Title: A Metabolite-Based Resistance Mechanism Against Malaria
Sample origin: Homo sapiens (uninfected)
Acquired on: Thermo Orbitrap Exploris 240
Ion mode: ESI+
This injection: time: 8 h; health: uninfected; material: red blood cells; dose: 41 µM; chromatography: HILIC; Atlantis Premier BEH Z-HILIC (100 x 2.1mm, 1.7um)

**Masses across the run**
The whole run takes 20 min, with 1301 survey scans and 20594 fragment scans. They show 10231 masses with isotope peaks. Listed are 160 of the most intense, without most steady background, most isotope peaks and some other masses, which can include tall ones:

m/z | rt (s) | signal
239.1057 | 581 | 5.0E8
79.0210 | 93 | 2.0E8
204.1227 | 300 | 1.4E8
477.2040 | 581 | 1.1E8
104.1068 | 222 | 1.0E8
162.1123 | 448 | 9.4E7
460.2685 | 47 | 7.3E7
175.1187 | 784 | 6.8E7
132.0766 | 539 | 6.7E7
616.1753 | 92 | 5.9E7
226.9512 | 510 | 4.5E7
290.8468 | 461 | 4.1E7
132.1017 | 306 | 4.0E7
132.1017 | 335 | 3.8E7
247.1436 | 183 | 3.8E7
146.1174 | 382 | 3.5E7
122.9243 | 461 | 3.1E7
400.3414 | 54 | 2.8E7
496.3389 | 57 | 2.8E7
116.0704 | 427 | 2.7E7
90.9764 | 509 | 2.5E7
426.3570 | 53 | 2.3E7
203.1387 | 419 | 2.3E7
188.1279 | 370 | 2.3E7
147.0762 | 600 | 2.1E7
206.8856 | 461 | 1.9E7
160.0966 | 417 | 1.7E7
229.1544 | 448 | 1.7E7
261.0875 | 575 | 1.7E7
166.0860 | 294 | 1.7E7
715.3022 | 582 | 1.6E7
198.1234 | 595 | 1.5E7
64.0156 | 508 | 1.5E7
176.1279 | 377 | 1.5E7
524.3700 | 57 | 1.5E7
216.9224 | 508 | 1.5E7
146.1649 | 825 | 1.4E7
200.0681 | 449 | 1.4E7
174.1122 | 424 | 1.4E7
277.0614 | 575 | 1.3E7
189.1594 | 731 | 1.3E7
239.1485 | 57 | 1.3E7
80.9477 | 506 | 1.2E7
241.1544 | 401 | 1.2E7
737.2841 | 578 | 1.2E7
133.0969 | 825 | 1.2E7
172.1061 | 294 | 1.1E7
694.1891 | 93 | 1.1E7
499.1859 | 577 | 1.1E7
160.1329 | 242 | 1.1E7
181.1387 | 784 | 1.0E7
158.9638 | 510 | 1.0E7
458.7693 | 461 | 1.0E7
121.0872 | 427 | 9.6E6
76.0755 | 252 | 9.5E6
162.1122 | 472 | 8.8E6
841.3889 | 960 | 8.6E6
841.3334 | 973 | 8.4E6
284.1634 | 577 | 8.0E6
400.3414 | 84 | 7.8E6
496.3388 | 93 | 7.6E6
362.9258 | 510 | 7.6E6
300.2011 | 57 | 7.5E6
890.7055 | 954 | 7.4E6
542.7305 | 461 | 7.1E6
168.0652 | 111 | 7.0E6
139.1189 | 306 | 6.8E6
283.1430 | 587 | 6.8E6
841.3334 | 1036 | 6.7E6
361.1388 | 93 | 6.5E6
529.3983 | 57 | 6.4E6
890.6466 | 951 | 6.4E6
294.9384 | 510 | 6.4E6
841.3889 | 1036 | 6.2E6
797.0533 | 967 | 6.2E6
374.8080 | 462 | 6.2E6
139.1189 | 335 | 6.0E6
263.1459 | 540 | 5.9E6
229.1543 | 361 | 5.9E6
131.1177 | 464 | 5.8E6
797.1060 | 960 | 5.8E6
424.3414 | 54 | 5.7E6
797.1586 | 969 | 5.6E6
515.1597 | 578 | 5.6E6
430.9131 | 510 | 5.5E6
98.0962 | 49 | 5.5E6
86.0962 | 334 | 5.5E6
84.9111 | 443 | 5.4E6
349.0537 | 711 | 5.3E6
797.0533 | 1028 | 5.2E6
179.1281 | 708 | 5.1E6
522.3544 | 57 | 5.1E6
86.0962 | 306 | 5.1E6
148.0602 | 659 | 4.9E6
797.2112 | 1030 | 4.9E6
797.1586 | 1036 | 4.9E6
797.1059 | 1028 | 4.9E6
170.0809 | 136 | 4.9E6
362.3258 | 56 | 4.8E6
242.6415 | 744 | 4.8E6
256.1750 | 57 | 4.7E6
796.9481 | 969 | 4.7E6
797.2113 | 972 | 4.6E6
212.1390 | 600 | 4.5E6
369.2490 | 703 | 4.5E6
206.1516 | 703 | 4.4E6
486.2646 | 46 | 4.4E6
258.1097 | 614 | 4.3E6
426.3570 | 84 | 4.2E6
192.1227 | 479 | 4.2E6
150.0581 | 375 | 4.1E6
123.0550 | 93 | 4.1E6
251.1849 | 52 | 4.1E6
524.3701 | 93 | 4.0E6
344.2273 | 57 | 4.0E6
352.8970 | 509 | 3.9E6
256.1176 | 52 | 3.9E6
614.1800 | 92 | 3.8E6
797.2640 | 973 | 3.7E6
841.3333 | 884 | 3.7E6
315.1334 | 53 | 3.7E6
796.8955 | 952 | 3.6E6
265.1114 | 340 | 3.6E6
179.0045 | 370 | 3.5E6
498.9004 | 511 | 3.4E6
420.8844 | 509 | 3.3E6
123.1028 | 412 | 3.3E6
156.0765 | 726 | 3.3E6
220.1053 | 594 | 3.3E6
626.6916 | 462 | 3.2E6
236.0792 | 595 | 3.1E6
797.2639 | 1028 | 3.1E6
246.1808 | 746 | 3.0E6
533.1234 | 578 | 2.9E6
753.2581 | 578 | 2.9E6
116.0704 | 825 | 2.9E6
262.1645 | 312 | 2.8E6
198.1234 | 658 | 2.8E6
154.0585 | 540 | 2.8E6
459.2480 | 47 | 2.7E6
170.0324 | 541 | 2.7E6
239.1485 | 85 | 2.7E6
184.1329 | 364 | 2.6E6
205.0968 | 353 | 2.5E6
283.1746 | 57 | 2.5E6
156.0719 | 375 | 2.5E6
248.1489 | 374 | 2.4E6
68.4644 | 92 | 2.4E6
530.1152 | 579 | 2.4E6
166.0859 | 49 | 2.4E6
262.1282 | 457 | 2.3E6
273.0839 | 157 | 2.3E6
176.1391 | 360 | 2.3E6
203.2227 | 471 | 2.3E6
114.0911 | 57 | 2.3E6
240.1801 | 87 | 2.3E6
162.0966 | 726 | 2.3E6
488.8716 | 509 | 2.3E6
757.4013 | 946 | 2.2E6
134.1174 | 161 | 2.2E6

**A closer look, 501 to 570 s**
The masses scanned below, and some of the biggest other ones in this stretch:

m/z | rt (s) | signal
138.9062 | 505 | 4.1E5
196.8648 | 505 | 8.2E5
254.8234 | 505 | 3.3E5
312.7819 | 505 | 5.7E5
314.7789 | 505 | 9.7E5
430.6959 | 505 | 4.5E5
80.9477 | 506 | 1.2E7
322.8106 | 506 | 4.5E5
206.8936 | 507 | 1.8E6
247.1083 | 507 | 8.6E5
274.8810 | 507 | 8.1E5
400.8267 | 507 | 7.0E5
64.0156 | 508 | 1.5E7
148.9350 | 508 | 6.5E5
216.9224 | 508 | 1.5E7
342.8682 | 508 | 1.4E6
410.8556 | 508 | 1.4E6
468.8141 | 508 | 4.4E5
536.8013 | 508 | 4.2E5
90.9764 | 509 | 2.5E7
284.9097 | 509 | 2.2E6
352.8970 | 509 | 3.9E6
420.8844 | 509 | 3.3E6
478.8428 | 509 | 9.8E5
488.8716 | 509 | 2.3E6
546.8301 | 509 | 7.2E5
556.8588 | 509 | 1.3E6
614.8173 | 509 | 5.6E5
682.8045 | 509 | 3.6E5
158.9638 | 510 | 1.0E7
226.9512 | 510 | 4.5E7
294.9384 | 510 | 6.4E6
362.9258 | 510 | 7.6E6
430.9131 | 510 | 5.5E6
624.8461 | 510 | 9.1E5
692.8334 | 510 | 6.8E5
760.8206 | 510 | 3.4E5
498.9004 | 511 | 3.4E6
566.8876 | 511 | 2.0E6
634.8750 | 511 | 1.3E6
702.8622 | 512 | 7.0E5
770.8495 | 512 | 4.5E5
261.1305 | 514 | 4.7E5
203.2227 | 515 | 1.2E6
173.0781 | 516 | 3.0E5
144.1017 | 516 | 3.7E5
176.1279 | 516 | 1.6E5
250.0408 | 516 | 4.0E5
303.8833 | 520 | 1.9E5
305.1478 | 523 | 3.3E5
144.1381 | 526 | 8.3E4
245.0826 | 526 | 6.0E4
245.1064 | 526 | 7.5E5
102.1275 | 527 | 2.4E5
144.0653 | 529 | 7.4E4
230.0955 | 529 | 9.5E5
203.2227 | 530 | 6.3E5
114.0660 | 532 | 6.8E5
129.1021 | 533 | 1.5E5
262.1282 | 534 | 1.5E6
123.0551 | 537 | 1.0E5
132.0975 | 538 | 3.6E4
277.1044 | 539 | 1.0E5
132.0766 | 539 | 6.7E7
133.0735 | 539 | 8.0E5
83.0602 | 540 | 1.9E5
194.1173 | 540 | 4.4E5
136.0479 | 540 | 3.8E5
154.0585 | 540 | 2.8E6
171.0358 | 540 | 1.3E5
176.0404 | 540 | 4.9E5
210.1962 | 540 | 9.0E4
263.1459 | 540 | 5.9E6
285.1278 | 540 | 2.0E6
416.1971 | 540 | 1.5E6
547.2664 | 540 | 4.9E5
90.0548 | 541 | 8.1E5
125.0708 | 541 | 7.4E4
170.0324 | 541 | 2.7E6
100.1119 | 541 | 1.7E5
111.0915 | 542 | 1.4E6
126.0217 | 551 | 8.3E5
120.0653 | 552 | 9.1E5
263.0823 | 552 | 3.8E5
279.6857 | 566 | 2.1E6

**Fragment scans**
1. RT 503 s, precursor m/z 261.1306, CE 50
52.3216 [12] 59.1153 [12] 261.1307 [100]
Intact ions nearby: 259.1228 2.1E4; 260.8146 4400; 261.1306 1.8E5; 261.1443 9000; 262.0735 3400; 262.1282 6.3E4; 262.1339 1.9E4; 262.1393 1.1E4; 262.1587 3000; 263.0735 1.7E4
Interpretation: Best ion formula, uncertain: C10H22NaO6+. Another ion of the same compound would help confirm this.

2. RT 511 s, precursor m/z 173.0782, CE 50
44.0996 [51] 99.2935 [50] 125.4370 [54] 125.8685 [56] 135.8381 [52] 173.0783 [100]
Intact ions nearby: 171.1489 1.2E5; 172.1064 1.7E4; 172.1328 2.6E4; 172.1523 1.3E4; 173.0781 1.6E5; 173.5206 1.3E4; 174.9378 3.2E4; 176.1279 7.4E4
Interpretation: The ion is C6H14NaO4+. Another ion of the same compound would help confirm this. Much of the strong signal is not assigned to this ion.

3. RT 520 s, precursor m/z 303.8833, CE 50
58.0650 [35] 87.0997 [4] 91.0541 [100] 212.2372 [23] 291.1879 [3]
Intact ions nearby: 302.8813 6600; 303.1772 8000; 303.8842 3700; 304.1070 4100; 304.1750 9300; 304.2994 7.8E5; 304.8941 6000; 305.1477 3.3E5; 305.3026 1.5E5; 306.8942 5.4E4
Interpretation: Fragments with one fitting formula: 91.0541 C7H7+, 58.0650 C3H8N+. Possible markers: 91.0541 (benzyl or tropylium). The spectrum may be mixed.

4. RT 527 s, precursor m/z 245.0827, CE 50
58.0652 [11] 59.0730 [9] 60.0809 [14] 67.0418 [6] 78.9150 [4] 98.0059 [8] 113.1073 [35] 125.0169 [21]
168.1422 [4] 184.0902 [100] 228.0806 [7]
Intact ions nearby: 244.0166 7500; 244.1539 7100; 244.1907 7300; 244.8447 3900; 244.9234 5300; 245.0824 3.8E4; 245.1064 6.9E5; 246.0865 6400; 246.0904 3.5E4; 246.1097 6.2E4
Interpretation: Not annotated. The spectrum may be mixed.

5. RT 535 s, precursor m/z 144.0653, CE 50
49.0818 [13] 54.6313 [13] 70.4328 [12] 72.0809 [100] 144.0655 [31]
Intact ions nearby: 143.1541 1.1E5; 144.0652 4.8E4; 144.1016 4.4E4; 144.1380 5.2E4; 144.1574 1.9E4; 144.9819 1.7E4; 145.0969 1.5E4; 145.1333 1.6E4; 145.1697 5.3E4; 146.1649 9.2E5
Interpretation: Likely formula C6H9NO3 ([M+H]+, ion C6H10NO3+). This scan alone may not settle the call. Estimated probability 0.82. The spectrum may be mixed.
Possible structures for C6H9NO3 [M+H]+ (probability): Trimethadione, CN1C(=O)OC(C)(C)C1=O, p=20%; none of these, p=80%
Assigned peaks: 72.0809 C4H10N+ loss of C2O3; 144.0655 precursor

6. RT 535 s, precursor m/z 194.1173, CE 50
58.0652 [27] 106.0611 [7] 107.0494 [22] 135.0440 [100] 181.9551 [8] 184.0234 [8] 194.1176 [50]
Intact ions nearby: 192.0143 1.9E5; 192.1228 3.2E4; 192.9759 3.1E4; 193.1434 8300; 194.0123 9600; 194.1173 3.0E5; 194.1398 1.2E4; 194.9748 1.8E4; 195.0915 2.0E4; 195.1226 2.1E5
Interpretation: Mass differences fit C3H9N to 135.0440. Fragments with one fitting formula: 107.0494 C7H7O+, 58.0652 C3H8N+.

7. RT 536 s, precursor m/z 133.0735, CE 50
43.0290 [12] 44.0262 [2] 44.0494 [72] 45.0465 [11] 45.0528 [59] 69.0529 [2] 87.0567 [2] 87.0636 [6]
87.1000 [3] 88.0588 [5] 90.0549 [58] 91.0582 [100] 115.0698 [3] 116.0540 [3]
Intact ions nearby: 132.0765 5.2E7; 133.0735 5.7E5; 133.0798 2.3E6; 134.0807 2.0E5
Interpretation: Fragments with one fitting formula: 90.0549 C3H8NO2+, 44.0494 C2H6N+. The spectrum may be mixed.

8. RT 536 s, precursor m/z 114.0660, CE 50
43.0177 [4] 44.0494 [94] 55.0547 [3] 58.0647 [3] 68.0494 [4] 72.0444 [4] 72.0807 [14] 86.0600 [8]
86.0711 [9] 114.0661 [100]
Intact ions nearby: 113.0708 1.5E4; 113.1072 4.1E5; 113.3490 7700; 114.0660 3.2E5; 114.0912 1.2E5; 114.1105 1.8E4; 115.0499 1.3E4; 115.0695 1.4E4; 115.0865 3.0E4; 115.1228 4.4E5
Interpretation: Likely Creatinine, CN1CC(=O)NC1=N (C4H7N3O, [M+H]+). Estimated probability 0.87.
Possible structures for C4H7N3O [M+H]+ (probability): Creatinine, CN1CC(=O)NC1=N, p=87%; none of these, p=13%
Assigned peaks: 43.0177 C2H3O+ loss of C2H5N3; 44.0494 C2H6N+ loss of C2H2N2O; 72.0444 C3H6NO+ loss of CH2N2; 86.0711 C3H8N3+ loss of CO; 114.0661 precursor

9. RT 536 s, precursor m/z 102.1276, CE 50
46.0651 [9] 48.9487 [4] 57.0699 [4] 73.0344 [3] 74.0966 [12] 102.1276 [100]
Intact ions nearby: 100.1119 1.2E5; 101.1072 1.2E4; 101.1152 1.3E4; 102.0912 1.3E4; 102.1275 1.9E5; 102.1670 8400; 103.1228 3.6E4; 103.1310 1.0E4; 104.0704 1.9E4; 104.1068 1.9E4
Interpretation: Likely formula C6H15N ([M+H]+, ion C6H16N+). Estimated probability 0.87.
Possible structures for C6H15N [M+H]+ (probability): Triethylamine, CCN(CC)CC, p=48%; hexylamine, CCCCCCN, p=10%; N,N-dimethylbutylamine, CCCCN(C)C, p=5%; none of these, p=37%
Assigned peaks: 46.0651 C2H8N+ loss of C4H8; 57.0699 C4H9+ loss of C2H7N; 74.0966 C4H12N+ loss of C2H4; 102.1276 precursor

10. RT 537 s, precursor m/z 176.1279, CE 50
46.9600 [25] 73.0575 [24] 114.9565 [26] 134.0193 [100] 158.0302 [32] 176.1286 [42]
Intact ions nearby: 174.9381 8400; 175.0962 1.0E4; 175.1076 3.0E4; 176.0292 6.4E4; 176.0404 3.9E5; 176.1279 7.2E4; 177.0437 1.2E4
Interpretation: Best ion formula, uncertain: C8H18NO3+. Much of the strong signal is not assigned to this ion. The spectrum may be mixed.

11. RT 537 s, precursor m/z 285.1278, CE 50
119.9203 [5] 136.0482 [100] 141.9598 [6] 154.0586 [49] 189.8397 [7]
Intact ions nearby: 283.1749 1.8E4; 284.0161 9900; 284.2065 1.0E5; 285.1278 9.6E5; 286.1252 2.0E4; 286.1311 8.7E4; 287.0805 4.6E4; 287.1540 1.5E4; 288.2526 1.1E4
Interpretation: Tentatively Creatine, CN(CC(=O)O)C(=N)N (C4H9N3O2, [2M+Na]+). Another ion of the same compound would help confirm this. Estimated probability 0.69.
Assigned peaks: 136.0482 C4H7N3NaO+ loss of C4H11N3O3; 154.0586 C4H9N3NaO2+ loss of C4H9N3O2

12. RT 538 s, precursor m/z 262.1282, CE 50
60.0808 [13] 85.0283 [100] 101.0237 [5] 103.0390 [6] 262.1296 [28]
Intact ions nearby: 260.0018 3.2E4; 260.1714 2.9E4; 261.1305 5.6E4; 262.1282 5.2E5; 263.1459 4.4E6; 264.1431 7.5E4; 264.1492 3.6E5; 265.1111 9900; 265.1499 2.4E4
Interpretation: Likely the lipid CAR 4:1;O2 (C11H19NO6, [M+H]+). Estimated probability 0.84.
Assigned peaks: 60.0808 C3H10N+; 85.0283 C4H5O2+ loss of C7H15NO4; 101.0237 C4H5O3+ loss of C7H15NO3; 103.0390 C4H7O3+ loss of C7H13NO3; 262.1296 precursor

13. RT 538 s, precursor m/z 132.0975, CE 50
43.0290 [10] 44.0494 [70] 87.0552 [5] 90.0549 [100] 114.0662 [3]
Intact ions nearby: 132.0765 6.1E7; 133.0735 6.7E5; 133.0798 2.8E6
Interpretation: No confident match or formula. The spectrum may be mixed.

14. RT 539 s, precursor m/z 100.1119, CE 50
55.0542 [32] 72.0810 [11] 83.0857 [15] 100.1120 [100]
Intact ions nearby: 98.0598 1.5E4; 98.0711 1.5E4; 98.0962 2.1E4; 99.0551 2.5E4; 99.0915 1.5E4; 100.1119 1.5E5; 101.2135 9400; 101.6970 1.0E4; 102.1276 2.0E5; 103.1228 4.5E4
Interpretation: Likely formula C6H13N ([M+H]+, ion C6H14N+). Estimated probability 0.88.
Possible structures for C6H13N [M+H]+ (probability): Cyclohexylamine, NC1CCCCC1, p=12%; 2,2,3,3-tetramethylaziridine, CC1(C)NC1(C)C, p=4%; none of these, p=84%
Assigned peaks: 55.0542 C4H7+ loss of C2H7N; 72.0810 C4H10N+ loss of C2H4; 83.0857 C6H11+ loss of NH3; 100.1120 precursor

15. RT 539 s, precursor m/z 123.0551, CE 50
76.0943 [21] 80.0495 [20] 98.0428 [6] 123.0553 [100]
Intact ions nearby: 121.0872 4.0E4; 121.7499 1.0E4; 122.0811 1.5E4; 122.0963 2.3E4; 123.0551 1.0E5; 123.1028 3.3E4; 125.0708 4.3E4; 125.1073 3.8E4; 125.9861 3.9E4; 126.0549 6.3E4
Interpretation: Best ion formula, uncertain: C6H7N2O+.

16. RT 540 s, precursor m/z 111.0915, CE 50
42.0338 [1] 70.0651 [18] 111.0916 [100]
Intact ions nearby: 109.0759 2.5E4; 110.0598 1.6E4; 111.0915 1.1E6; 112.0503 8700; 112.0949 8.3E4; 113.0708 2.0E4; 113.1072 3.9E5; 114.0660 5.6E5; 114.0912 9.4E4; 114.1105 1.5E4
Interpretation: The ion is C6H11N2+. This scan alone may not settle the call. Estimated probability 0.97.
Assigned peaks: 42.0338 C2H4N+ loss of C4H7N; 70.0651 C4H8N+ loss of C2H3N; 111.0916 precursor

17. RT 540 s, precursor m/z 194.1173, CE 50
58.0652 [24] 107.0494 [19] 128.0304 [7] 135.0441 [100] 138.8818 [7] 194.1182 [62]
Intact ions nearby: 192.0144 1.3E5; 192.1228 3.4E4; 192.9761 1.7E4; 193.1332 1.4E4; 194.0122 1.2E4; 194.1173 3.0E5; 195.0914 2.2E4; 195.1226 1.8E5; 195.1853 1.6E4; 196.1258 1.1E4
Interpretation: Mass differences fit C3H9N to 135.0441. Fragments with one fitting formula: 107.0494 C7H7O+, 58.0652 C3H8N+.

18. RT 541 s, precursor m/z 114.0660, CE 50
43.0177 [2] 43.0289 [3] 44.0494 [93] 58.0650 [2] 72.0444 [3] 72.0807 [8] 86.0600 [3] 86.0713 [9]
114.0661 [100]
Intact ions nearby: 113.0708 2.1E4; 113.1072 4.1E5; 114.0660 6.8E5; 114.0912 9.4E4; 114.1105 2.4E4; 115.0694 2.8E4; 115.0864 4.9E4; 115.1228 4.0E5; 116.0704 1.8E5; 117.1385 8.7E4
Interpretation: Likely Creatinine, CN1CC(=O)NC1=N (C4H7N3O, [M+H]+). Estimated probability 0.87.
Possible structures for C4H7N3O [M+H]+ (probability): Creatinine, CN1CC(=O)NC1=N, p=87%; none of these, p=13%
Assigned peaks: 44.0494 C2H6N+ loss of C2H2N2O; 86.0713 C3H8N3+ loss of CO; 114.0661 precursor

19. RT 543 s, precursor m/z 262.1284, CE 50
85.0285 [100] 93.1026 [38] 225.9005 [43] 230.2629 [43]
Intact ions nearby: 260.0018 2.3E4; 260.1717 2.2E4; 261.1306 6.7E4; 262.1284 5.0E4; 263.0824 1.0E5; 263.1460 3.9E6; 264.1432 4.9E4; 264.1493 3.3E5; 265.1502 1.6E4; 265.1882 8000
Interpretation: The ion is C11H20NO6+. This scan alone may not settle the call. Much of the strong signal is not assigned to this ion.

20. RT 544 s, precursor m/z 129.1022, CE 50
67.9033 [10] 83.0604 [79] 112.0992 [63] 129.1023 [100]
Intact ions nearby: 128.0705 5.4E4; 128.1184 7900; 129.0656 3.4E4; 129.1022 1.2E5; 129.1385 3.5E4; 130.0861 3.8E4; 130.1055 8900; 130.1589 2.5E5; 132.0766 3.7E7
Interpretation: Likely formula C6H12N2O ([M+H]+, ion C6H13N2O+). Estimated probability 0.87.
Possible structures for C6H12N2O [M+H]+ (probability): 1-oxido-4-aza-1-azoniabicyclo[2.2.2]octane, [O-][N+]12CCN(CC1)CC2, p=24%; N-(3,4,5,6-tetrahydro-2H-azepin-7-yl)hydroxylamine, ONC1=NCCCCC1, p=14%; CCC1=NCCCN1O, p=6%; none of these, p=56%
Assigned peaks: 83.0604 C4H7N2+ loss of C2H6O; 129.1023 precursor

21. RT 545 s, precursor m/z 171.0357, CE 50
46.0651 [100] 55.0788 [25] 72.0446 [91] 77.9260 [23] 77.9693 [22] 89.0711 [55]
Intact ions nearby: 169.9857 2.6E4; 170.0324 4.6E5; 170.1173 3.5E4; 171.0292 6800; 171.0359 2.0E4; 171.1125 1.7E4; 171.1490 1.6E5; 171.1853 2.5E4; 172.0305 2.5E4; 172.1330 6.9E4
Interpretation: Fragments with one fitting formula: 46.0651 C2H8N+. The spectrum may be mixed.

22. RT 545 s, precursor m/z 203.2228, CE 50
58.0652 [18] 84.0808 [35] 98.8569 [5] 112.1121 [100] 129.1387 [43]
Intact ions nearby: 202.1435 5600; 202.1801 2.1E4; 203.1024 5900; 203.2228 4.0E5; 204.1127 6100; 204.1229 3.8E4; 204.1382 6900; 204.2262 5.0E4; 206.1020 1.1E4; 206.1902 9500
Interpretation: Spermine, NCCCNCCCCNCCCN; C10H26N4, [M+H]+. No standard was run. Much of the strong signal is not assigned to this ion.

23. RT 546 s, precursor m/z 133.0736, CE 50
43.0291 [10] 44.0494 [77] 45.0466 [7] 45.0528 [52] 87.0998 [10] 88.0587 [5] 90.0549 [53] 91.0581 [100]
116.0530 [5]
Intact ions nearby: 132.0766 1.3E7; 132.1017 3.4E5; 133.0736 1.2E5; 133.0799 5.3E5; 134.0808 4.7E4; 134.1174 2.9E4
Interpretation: Fragments with one fitting formula: 90.0549 C3H8NO2+, 44.0494 C2H6N+. The spectrum may be mixed.

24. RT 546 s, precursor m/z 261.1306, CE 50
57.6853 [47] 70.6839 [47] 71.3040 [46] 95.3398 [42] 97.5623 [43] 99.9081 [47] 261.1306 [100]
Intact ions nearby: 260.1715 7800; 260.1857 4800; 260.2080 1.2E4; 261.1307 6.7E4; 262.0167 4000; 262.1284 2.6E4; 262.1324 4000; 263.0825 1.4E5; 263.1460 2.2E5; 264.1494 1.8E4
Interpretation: The ion is C10H22NaO6+. Another ion of the same compound would help confirm this. Much of the strong signal is not assigned to this ion.

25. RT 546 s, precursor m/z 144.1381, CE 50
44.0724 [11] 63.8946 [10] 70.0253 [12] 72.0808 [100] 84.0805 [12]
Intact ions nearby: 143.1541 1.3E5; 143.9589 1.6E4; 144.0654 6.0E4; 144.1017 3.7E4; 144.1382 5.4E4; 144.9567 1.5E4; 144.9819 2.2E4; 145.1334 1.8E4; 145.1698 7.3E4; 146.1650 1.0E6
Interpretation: Likely formula C8H17NO ([M+H]+, ion C8H18NO+). Estimated probability 0.87. The spectrum may be mixed.
Assigned peaks: 72.0808 C4H10N+ loss of C4H8O; 84.0805 C5H10N+ loss of C3H8O

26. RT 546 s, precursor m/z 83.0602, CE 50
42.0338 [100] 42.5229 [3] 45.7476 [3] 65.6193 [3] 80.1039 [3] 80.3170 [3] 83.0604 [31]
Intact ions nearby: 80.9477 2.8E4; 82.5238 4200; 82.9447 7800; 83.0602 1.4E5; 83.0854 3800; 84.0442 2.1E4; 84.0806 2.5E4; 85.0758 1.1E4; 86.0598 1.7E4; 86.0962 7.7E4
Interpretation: The ion is C4H7N2+. This scan alone may not settle the call. Estimated probability 0.97.
Assigned peaks: 42.0338 C2H4N+ loss of C2H3N; 83.0604 precursor

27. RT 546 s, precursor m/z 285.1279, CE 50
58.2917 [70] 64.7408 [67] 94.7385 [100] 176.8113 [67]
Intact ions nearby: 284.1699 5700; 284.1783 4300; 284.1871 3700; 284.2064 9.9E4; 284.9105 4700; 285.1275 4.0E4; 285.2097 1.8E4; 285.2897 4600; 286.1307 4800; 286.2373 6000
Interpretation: The ion is C8H18N6NaO4+. Another ion of the same compound would help confirm this. Much of the strong signal is not assigned to this ion.

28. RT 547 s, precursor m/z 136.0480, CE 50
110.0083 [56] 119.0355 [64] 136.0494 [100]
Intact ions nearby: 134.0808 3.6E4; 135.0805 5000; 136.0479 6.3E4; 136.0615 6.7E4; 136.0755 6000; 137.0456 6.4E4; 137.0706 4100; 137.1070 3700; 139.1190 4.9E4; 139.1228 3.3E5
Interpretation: Elutes with scan 11, which has this ion among its fragments, so it may be a piece formed before the scan. Without that clue: The ion is C4H7N3NaO+. Another ion of the same compound would help confirm this. The spectrum may be mixed.

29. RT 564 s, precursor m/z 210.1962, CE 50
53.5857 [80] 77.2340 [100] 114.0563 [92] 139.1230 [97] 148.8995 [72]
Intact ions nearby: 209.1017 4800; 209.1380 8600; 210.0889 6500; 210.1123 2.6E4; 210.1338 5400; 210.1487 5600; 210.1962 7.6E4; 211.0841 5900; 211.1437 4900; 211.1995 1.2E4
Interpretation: Best ion formula, uncertain: C12H24N3+. This scan alone may not settle the call. Much of the strong signal is not assigned to this ion.

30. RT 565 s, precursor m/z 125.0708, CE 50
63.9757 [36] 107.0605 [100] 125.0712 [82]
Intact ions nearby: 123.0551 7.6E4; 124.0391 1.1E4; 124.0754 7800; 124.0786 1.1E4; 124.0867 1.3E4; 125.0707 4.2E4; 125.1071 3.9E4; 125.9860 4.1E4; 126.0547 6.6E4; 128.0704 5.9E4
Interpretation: Likely formula C6H8N2O ([M+H]+, ion C6H9N2O+). This scan alone may not settle the call. Estimated probability 0.91. The spectrum may be mixed.
Possible structures for C6H8N2O [M+H]+ (probability): 2,4-diaminophenol, Nc1ccc(O)c(N)c1, p=21%; 4-aminopyridine-3-methanol, Nc1ccncc1CO, p=10%; 1H-1,4-diazepin-2-ylmethanol, OCC1=CN=CC=CN1, p=6%; 5-Methyl-2-pyrazinemethanol, Cc1cnc(CO)cn1, p=4%; none of these, p=59%
Assigned peaks: 107.0605 C6H7N2+ loss of H2O; 125.0712 precursor

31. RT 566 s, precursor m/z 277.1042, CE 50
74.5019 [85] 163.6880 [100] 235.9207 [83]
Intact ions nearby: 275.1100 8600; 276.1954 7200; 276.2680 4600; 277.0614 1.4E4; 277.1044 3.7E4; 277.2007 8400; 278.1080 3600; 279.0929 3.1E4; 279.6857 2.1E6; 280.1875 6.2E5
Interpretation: Best ion formula, uncertain: C10H22KO6+. Another ion of the same compound would help confirm this. Much of the strong signal is not assigned to this ion.

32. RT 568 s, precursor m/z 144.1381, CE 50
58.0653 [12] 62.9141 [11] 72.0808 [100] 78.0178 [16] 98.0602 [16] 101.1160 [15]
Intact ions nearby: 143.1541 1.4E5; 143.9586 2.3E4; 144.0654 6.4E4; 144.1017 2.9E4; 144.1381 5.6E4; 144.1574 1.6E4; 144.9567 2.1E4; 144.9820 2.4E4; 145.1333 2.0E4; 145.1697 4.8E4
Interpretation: Likely formula C8H17NO ([M+H]+, ion C8H18NO+). Estimated probability 0.83. The spectrum may be mixed.
Assigned peaks: 58.0653 C3H8N+ loss of C5H10O; 72.0808 C4H10N+ loss of C4H8O

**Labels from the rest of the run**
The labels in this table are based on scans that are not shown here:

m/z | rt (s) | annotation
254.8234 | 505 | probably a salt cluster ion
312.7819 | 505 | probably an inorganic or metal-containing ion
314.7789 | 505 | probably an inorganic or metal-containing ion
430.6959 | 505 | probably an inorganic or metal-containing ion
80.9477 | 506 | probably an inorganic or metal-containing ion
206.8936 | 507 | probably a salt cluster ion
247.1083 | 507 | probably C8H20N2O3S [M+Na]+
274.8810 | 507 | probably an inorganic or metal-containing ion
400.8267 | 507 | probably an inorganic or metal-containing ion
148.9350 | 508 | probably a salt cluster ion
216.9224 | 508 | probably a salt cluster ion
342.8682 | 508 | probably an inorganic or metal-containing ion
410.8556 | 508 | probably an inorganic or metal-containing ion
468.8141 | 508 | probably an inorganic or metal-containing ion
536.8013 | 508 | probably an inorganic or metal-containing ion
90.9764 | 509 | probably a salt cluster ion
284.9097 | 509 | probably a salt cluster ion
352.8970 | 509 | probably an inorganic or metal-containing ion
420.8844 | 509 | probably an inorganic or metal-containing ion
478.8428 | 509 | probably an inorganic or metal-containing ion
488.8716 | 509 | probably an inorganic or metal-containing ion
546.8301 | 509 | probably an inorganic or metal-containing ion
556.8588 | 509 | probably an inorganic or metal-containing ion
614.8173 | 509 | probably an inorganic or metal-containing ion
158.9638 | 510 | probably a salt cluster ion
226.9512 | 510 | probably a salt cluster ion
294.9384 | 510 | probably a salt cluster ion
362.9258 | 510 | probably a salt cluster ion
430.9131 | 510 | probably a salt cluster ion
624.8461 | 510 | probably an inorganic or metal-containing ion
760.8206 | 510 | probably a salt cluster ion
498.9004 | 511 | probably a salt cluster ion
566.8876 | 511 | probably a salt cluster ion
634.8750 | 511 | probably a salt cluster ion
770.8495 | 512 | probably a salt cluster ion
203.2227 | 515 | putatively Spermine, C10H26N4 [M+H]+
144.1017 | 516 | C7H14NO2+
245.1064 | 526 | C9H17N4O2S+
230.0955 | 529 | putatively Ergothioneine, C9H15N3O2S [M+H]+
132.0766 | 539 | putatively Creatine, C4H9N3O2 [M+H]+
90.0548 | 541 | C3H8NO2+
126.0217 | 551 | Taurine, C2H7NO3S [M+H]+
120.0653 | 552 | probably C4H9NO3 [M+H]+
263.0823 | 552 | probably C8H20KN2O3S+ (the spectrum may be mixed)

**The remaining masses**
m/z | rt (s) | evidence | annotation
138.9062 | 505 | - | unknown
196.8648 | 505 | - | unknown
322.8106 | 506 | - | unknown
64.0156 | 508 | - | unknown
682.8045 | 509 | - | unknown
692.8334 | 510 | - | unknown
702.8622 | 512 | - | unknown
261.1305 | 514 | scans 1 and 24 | tentatively C10H22NaO6+
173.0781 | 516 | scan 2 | probably C6H14NaO4+ (the spectrum may be mixed)
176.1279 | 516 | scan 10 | tentatively C8H18NO3+ (the spectrum may be mixed)
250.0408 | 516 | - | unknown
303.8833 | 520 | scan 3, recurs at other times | unknown (perhaps background, or a peak's tail)
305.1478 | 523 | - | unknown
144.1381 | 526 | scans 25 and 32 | probably C8H17NO [M+H]+ (the spectrum may be mixed)
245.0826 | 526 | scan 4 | unknown
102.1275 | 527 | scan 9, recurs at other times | probably C6H15N [M+H]+ (perhaps background, or a peak's tail)
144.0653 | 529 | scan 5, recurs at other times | probably C6H9NO3 [M+H]+ (the spectrum may be mixed) (perhaps background, or a peak's tail)
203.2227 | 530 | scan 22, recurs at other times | likely Spermine, C10H26N4 [M+H]+ (the spectrum may be mixed) (perhaps background, or a peak's tail)
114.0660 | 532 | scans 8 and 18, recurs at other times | likely Creatinine, C4H7N3O [M+H]+ (perhaps background, or a peak's tail)
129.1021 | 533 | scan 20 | probably C6H12N2O [M+H]+
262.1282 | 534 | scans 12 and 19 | likely CAR 4:1;O2, C11H19NO6 [M+H]+
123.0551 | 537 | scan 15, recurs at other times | tentatively C6H7N2O+ (perhaps background, or a peak's tail)
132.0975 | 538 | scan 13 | unknown
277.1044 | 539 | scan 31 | tentatively C10H22KO6+ (the spectrum may be mixed)
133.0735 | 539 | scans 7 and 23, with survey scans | probably an isotope peak of 132.0766
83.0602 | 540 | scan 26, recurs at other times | probably C4H7N2+ (perhaps background, or a peak's tail)
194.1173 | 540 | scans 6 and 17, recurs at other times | unknown (perhaps background, or a peak's tail)
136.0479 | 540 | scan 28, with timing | C4H7N3NaO+, probably an in-source fragment of the molecule that gives 285.1278 (tentatively Creatine)
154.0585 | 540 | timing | probably [M+Na]+ of the molecule that gives 132.0766 (putatively Creatine)
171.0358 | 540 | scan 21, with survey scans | probably an isotope peak of 170.0324
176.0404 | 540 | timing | probably [M+2Na-H]+ of the molecule that gives 132.0766 (putatively Creatine)
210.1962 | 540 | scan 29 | tentatively C12H24N3+ (the spectrum may be mixed)
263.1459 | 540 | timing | probably [2M+H]+ of the molecule that gives 132.0766 (putatively Creatine)
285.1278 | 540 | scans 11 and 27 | tentatively Creatine, C4H9N3O2 [2M+Na]+
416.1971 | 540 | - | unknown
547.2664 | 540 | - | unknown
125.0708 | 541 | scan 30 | probably C6H8N2O [M+H]+ (the spectrum may be mixed)
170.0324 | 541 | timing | probably [M+K]+ of the molecule that gives 132.0766 (putatively Creatine)
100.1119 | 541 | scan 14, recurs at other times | probably C6H13N [M+H]+ (perhaps background, or a peak's tail)
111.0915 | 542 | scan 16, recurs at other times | probably C6H11N2+ (perhaps background, or a peak's tail)
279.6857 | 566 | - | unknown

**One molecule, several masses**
- At 539 s, 5 masses probably come from one molecule, putatively Creatine (C4H9N3O2): 132.0766 [M+H]+, 154.0585 [M+Na]+, 170.0324 [M+K]+, 176.0404 [M+2Na-H]+ and 263.1459 [2M+H]+.
- At 540 s, 2 masses probably come from one molecule, tentatively Creatine (C4H9N3O2): 285.1278 [2M+Na]+ and 136.0479 fragment.